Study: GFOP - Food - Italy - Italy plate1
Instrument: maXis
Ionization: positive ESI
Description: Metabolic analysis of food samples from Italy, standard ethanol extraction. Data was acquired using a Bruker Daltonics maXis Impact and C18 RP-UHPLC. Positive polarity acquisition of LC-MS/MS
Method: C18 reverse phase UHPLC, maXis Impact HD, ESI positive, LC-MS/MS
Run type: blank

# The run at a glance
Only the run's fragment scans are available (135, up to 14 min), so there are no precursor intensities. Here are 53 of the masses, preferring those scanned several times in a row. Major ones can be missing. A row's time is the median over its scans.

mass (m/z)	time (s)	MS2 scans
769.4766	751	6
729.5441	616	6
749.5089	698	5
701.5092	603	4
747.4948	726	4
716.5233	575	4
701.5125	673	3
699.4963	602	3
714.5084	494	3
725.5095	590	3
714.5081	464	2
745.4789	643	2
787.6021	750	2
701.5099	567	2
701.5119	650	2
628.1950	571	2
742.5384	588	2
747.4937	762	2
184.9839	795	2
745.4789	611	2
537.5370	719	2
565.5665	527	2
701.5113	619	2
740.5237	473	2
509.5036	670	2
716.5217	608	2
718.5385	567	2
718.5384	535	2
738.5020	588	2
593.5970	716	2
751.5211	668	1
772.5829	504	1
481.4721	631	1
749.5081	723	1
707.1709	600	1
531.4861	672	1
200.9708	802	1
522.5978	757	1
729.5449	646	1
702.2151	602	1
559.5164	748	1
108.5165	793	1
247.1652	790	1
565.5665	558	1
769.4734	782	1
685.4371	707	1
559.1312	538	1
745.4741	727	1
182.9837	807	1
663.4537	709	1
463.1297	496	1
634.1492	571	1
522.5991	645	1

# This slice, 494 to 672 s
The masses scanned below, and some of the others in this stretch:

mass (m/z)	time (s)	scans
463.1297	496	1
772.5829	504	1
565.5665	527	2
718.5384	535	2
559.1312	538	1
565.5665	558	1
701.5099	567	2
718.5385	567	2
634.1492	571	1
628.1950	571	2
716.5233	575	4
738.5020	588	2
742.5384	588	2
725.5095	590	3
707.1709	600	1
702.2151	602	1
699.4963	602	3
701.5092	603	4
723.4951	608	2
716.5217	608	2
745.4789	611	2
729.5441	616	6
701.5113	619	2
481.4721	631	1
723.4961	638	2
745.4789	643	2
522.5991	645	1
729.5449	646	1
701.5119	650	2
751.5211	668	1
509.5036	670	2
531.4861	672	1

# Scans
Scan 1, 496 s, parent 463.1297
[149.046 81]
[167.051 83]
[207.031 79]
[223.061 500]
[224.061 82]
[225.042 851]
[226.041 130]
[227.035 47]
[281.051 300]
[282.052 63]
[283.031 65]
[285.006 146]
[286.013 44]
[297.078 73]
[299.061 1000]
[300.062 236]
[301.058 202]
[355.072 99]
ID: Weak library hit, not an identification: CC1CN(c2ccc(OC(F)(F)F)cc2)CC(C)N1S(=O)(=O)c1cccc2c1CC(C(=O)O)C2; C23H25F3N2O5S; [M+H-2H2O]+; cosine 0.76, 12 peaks. Formula: undetermined.

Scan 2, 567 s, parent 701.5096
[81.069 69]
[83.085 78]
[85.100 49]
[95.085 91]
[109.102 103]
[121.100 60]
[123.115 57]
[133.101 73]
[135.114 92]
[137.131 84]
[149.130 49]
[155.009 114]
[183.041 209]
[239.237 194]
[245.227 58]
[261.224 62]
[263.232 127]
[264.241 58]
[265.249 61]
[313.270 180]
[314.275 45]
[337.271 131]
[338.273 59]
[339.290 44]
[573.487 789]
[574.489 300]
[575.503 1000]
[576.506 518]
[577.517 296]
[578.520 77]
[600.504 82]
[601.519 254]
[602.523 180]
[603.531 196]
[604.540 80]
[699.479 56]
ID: [M+H]+ of C39H73O8P; a weak lead is 1-palmitoyl-2-linoleoyl-glycero-3-phosphoethanol, CCCCCC=CCC=CCCCCCCCC(=O)OC(COC(=O)CCCCCCCCCCCCCCC)COP(=O)(O)OCC or something close to it. Class: Glycerophospholipids.
Fragment ions:
- 603.531 C39H71O4+
- 602.523 C39H70O4+•
- 601.519 C39H69O4+
- 577.517 C37H69O4+
- 576.506 C37H68O4+•
- 575.503 C37H67O4+
- 573.487 C37H65O4+
- 339.290 C21H39O3+
- 337.271 C21H37O3+
- 245.227 C18H29+
- 239.237 C16H31O+
- 183.041 C5H12O5P+
- 155.009 C3H8O5P+
- 137.131 C10H17+
- 133.101 C10H13+
- 121.100 C9H13+
- 95.085 C7H11+
- 85.100 C6H13+
- 83.085 C6H11+
- 81.069 C6H9+

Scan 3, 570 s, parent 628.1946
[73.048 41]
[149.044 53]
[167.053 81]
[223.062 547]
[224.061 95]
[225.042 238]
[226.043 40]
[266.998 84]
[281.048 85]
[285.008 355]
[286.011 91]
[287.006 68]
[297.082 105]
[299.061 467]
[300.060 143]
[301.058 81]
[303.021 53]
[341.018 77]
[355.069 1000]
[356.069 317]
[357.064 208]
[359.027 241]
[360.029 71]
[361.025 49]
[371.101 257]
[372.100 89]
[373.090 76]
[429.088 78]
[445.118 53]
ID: Reads as siloxane background ion.

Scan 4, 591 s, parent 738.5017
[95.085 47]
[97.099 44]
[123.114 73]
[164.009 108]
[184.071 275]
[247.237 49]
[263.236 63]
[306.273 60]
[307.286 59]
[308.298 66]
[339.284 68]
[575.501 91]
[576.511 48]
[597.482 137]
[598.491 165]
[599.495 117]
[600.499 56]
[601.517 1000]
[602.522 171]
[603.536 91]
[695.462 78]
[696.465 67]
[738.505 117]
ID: Best ion formula, uncertain: C39H74NNaO8P+. Class: Glycerophospholipids.
Fragment ions:
- 738.505 C39H74NNaO8P+ (precursor)
- 695.462 C37H69NaO8P+
- 597.482 C37H66NaO4+
- 339.284 C19H40NaO3+
- 263.236 C18H31O+
- 95.085 C7H11+

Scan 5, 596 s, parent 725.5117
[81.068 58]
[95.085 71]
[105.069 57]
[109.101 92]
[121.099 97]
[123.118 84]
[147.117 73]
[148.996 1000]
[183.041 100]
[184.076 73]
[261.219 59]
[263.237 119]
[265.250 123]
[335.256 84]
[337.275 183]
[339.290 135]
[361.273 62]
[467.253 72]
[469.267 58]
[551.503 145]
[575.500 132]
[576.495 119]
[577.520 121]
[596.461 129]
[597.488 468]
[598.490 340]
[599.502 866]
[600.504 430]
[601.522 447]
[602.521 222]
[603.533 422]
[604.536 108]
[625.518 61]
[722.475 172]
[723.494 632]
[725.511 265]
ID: Likely formula C39H75O8P ([M+Na]+, ion C39H75NaO8P+). Class: Glycerophospholipids.
Fragment ions:
- 725.511 C39H75NaO8P+ (precursor)
- 603.533 C37H72NaO4+
- 599.502 C37H68NaO4+
- 577.520 C37H69O4+
- 469.267 C23H43NaO6P+
- 467.253 C23H41NaO6P+
- 361.273 C23H37O3+
- 339.290 C21H39O3+
- 337.275 C21H37O3+
- 263.237 C18H31O+
- 148.996 C2H7NaO4P+
- 147.117 C11H15+
- 109.101 C8H13+
- 105.069 C8H9+
- 95.085 C7H11+

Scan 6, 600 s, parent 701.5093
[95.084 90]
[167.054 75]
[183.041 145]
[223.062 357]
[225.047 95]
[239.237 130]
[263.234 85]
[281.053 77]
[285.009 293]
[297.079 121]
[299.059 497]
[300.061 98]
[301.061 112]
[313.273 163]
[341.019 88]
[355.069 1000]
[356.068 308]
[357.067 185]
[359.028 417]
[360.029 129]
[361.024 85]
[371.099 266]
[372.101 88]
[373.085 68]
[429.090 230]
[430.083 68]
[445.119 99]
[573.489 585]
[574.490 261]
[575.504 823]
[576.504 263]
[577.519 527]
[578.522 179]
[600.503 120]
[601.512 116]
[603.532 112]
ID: Best ion formula, uncertain: C39H74O8P+.

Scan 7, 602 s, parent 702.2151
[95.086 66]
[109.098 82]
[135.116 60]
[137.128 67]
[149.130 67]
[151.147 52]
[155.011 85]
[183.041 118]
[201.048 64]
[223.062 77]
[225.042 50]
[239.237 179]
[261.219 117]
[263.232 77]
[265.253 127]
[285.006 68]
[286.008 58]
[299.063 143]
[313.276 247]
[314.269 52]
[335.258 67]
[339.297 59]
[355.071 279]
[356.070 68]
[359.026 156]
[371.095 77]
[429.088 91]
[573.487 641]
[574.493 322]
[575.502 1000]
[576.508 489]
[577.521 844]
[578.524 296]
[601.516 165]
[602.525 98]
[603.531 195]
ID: Reads as siloxane background ion. This scan alone may not settle the call.

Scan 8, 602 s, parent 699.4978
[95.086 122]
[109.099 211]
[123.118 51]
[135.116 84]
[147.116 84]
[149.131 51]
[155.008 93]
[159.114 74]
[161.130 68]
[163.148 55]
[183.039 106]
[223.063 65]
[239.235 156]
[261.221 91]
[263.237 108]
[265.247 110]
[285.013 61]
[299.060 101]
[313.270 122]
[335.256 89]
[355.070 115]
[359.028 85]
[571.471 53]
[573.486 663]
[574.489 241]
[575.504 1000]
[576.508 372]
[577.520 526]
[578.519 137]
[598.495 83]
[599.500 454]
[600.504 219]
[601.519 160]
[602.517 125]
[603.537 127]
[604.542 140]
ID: [M+H]+ of C39H71O8P; a weak lead is CCC=CCC=CCC=CCCCCCCCC(=O)OC(COC(=O)CCCCCCCCCCCCCCC)COP(=O)(O)OCC or something close to it. This scan alone may not settle the call.
Fragment ions:
- 604.542 C39H72O4+•
- 603.537 C39H71O4+
- 601.519 C39H69O4+
- 599.500 C39H67O4+
- 577.520 C37H69O4+
- 575.504 C37H67O4+
- 573.486 C37H65O4+
- 571.471 C37H63O4+
- 335.256 C21H35O3+
- 263.237 C18H31O+
- 261.221 C18H29O+
- 239.235 C16H31O+
- 163.148 C12H19+
- 149.131 C11H17+
- 147.116 C11H15+
- 135.116 C10H15+
- 123.118 C9H15+
- 95.086 C7H11+

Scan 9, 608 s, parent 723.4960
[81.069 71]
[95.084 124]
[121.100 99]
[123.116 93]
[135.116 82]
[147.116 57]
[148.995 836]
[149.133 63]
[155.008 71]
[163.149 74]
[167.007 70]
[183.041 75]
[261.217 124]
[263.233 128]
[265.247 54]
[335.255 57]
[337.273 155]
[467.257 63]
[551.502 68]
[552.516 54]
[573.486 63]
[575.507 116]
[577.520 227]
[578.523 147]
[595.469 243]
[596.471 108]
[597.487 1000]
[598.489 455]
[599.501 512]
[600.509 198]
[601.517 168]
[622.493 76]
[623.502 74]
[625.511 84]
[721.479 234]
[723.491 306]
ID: Best ion formula, uncertain: C39H73NaO8P+. Another ion of the same compound would help confirm this.
Fragment ions:
- 723.491 C39H73NaO8P+ (precursor)
- 625.511 C39H70NaO4+
- 601.517 C37H70NaO4+
- 599.501 C37H68NaO4+
- 577.520 C37H69O4+
- 337.273 C21H37O3+
- 265.247 C16H34NaO+
- 263.233 C16H32NaO+
- 261.217 C16H30NaO+
- 167.007 C2H9NaO5P+
- 149.133 C11H17+
- 147.116 C11H15+
- 135.116 C10H15+
- 123.116 C9H15+
- 121.100 C9H13+
- 81.069 C6H9+

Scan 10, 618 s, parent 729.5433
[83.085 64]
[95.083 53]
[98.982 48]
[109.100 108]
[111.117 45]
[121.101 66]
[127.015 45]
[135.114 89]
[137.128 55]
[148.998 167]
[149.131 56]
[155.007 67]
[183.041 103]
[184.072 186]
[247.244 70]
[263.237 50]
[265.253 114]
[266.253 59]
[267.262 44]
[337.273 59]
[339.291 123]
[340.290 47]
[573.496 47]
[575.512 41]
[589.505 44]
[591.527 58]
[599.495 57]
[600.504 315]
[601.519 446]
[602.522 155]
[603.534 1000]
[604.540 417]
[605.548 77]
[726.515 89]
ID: [M+H]+ of C41H77O8P; a weak lead is CCCCCC=CCC=CCCCCCCCC(=O)OC(COC(=O)CCCCCCCCCCCCCCCCC)COP(=O)(O)OCC or something close to it.
Fragment ions:
- 605.548 C39H73O4+
- 603.534 C39H71O4+
- 601.519 C39H69O4+
- 575.512 C34H72O4P+
- 573.496 C34H70O4P+
- 337.273 C21H37O3+
- 265.253 C18H33O+
- 263.237 C18H31O+
- 183.041 C5H12O5P+
- 149.131 C11H17+
- 127.015 C2H8O4P+
- 121.101 C9H13+
- 111.117 C8H15+
- 109.100 C8H13+
- 83.085 C6H11+

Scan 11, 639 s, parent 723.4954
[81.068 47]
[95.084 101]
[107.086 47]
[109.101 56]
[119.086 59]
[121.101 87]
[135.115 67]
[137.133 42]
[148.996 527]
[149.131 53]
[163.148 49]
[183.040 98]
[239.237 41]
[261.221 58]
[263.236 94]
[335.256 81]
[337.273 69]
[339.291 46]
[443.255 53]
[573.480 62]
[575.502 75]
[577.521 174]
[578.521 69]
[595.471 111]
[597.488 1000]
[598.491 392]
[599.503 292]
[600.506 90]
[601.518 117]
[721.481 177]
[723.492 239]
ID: Likely formula C41H71O8P ([M+H]+, ion C41H72O8P+). This scan alone may not settle the call.
Fragment ions:
- 723.492 C41H72O8P+ (precursor)
- 601.518 C39H69O4+
- 599.503 C39H67O4+
- 577.521 C37H69O4+
- 575.502 C37H67O4+
- 443.255 C23H40O6P+
- 339.291 C21H39O3+
- 337.273 C21H37O3+
- 335.256 C21H35O3+
- 263.236 C18H31O+
- 261.221 C18H29O+
- 239.237 C16H31O+
- 163.148 C12H19+
- 137.133 C10H17+
- 121.101 C9H13+
- 119.086 C9H11+
- 109.101 C8H13+
- 107.086 C8H11+
- 95.084 C7H11+
- 81.068 C6H9+
Structure candidates for C41H71O8P [M+H]+, most likely first:
- CCC=CCC=CCC=CCCCCCCCC(=O)OC(COC(=O)CCCCCCCC=CCC=CCCCCC)COP(=O)(O)OCC: 42%
- none of these: 58%

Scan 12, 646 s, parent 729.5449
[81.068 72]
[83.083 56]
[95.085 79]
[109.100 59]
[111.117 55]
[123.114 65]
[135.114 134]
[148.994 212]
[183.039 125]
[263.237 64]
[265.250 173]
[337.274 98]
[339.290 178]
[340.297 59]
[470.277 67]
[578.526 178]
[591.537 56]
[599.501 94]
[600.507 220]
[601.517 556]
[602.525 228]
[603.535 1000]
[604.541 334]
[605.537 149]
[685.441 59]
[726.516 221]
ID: [M+H]+ of C41H77O8P; a weak lead is CCCCCC=CCC=CCCCCCCCC(=O)OC(COC(=O)CCCCCCCCCCCCCCCCC)COP(=O)(O)OCC or something close to it.
Fragment ions:
- 603.535 C39H71O4+
- 602.525 C39H70O4+•
- 601.517 C39H69O4+
- 600.507 C39H68O4+•
- 599.501 C39H67O4+
- 591.537 C38H71O4+
- 339.290 C21H39O3+
- 337.274 C21H37O3+
- 265.250 C18H33O+
- 263.237 C18H31O+
- 111.117 C8H15+
- 109.100 C8H13+
- 95.085 C7H11+

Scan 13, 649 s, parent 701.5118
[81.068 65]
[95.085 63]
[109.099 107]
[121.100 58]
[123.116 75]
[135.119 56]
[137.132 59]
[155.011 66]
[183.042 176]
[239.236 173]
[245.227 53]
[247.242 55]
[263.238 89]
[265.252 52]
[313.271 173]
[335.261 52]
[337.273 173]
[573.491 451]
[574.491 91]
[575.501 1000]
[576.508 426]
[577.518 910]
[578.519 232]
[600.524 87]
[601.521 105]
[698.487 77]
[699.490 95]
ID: [M+H]+ of C39H73O8P; a weak lead is CCCCCC=CCC=CCCCCCCCC(=O)OCC(COP(=O)(O)OCC)OC(=O)CCCCCCCCCCCCCCC or something close to it.
Fragment ions:
- 601.521 C39H69O4+
- 577.518 C37H69O4+
- 576.508 C37H68O4+•
- 575.501 C37H67O4+
- 337.273 C21H37O3+
- 313.271 C19H37O3+
- 265.252 C18H33O+
- 263.238 C18H31O+
- 247.242 C18H31+
- 245.227 C18H29+
- 239.236 C16H31O+
- 155.011 C3H8O5P+
- 137.132 C10H17+
- 123.116 C9H15+
- 121.100 C9H13+
- 95.085 C7H11+
- 81.068 C6H9+

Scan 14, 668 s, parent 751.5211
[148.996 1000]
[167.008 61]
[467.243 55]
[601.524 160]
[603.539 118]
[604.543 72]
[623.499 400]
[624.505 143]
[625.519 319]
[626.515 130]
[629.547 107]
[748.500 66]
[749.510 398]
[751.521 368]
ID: Likely formula C41H77O8P ([M+Na]+, ion C41H77NaO8P+). Class: Glycerophospholipids.
Fragment ions:
- 751.521 C41H77NaO8P+ (precursor)
- 629.547 C39H74NaO4+
- 167.008 C2H9NaO5P+
- 148.996 C2H7NaO4P+

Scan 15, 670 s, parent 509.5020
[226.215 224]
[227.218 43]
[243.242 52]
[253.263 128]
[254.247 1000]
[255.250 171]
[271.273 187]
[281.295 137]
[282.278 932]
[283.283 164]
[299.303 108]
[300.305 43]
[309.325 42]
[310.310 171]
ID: [M+H]+ of C32H64N2O2; a weak lead is N-[2-(tetradecanoylamino)ethyl]hexadecanamide, CCCCCCCCCCCCCCCC(=O)NCCNC(=O)CCCCCCCCCCCCC or something close to it. Class: Fatty Acyls.
Fragment ions:
- 310.310 C20H40NO+
- 309.325 C20H41N2+
- 299.303 C18H39N2O+
- 282.278 C18H36NO+
- 281.295 C18H37N2+
- 271.273 C16H35N2O+
- 254.247 C16H32NO+
- 253.263 C16H33N2+
- 243.242 C14H31N2O+
- 226.215 C14H28NO+

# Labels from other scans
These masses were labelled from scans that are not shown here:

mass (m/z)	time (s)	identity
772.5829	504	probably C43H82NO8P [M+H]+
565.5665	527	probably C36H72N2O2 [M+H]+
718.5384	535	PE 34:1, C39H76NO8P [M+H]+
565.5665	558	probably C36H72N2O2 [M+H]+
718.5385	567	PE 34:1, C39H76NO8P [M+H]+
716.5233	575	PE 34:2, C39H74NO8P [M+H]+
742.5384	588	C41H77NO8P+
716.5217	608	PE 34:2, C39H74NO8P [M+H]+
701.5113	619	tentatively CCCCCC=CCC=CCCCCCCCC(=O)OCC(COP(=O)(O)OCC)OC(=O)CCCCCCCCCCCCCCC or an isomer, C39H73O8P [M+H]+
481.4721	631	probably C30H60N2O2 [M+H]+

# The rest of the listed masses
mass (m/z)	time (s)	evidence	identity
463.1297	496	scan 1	unlabelled
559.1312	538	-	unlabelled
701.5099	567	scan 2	tentatively 1-palmitoyl-2-linoleoyl-glycero-3-phosphoethanol or an isomer, C39H73O8P [M+H]+
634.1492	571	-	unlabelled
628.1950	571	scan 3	probably a siloxane background ion
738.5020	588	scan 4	tentatively C39H74NNaO8P+
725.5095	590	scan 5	probably C39H75O8P [M+Na]+
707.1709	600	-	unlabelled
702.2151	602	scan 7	probably a siloxane background ion
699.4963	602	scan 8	tentatively CCC=CCC=CCC=CCCCCCCCC(=O)OC(COC(=O)CCCCCCCCCCCCCCC)COP(=O)(O)OCC or an isomer, C39H71O8P [M+H]+
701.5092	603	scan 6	tentatively C39H74O8P+
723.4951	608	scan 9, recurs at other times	tentatively C39H73NaO8P+ (perhaps background, or a peak's tail)
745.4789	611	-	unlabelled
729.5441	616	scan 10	tentatively CCCCCC=CCC=CCCCCCCCC(=O)OC(COC(=O)CCCCCCCCCCCCCCCCC)COP(=O)(O)OCC or an isomer, C41H77O8P [M+H]+
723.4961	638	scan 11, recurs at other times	probably C41H71O8P [M+H]+ (perhaps background, or a peak's tail)
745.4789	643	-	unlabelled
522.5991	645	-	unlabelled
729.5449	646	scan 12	tentatively CCCCCC=CCC=CCCCCCCCC(=O)OC(COC(=O)CCCCCCCCCCCCCCCCC)COP(=O)(O)OCC or an isomer, C41H77O8P [M+H]+
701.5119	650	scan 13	tentatively CCCCCC=CCC=CCCCCCCCC(=O)OCC(COP(=O)(O)OCC)OC(=O)CCCCCCCCCCCCCCC or an isomer, C39H73O8P [M+H]+
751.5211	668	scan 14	probably C41H77O8P [M+Na]+
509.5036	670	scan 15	tentatively N-[2-(tetradecanoylamino)ethyl]hexadecanamide or an isomer, C32H64N2O2 [M+H]+, usually a lab contaminant
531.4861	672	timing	probably [M+Na]+ of the molecule that gives 509.5036 (C32H64N2O2), usually a lab contaminant

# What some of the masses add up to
- At 670 s, 2 masses probably come from one molecule, tentatively N-[2-(tetradecanoylamino)ethyl]hexadecanamide or an isomer (C32H64N2O2), usually a lab contaminant: 509.5036 [M+H]+ and 531.4861 [M+Na]+.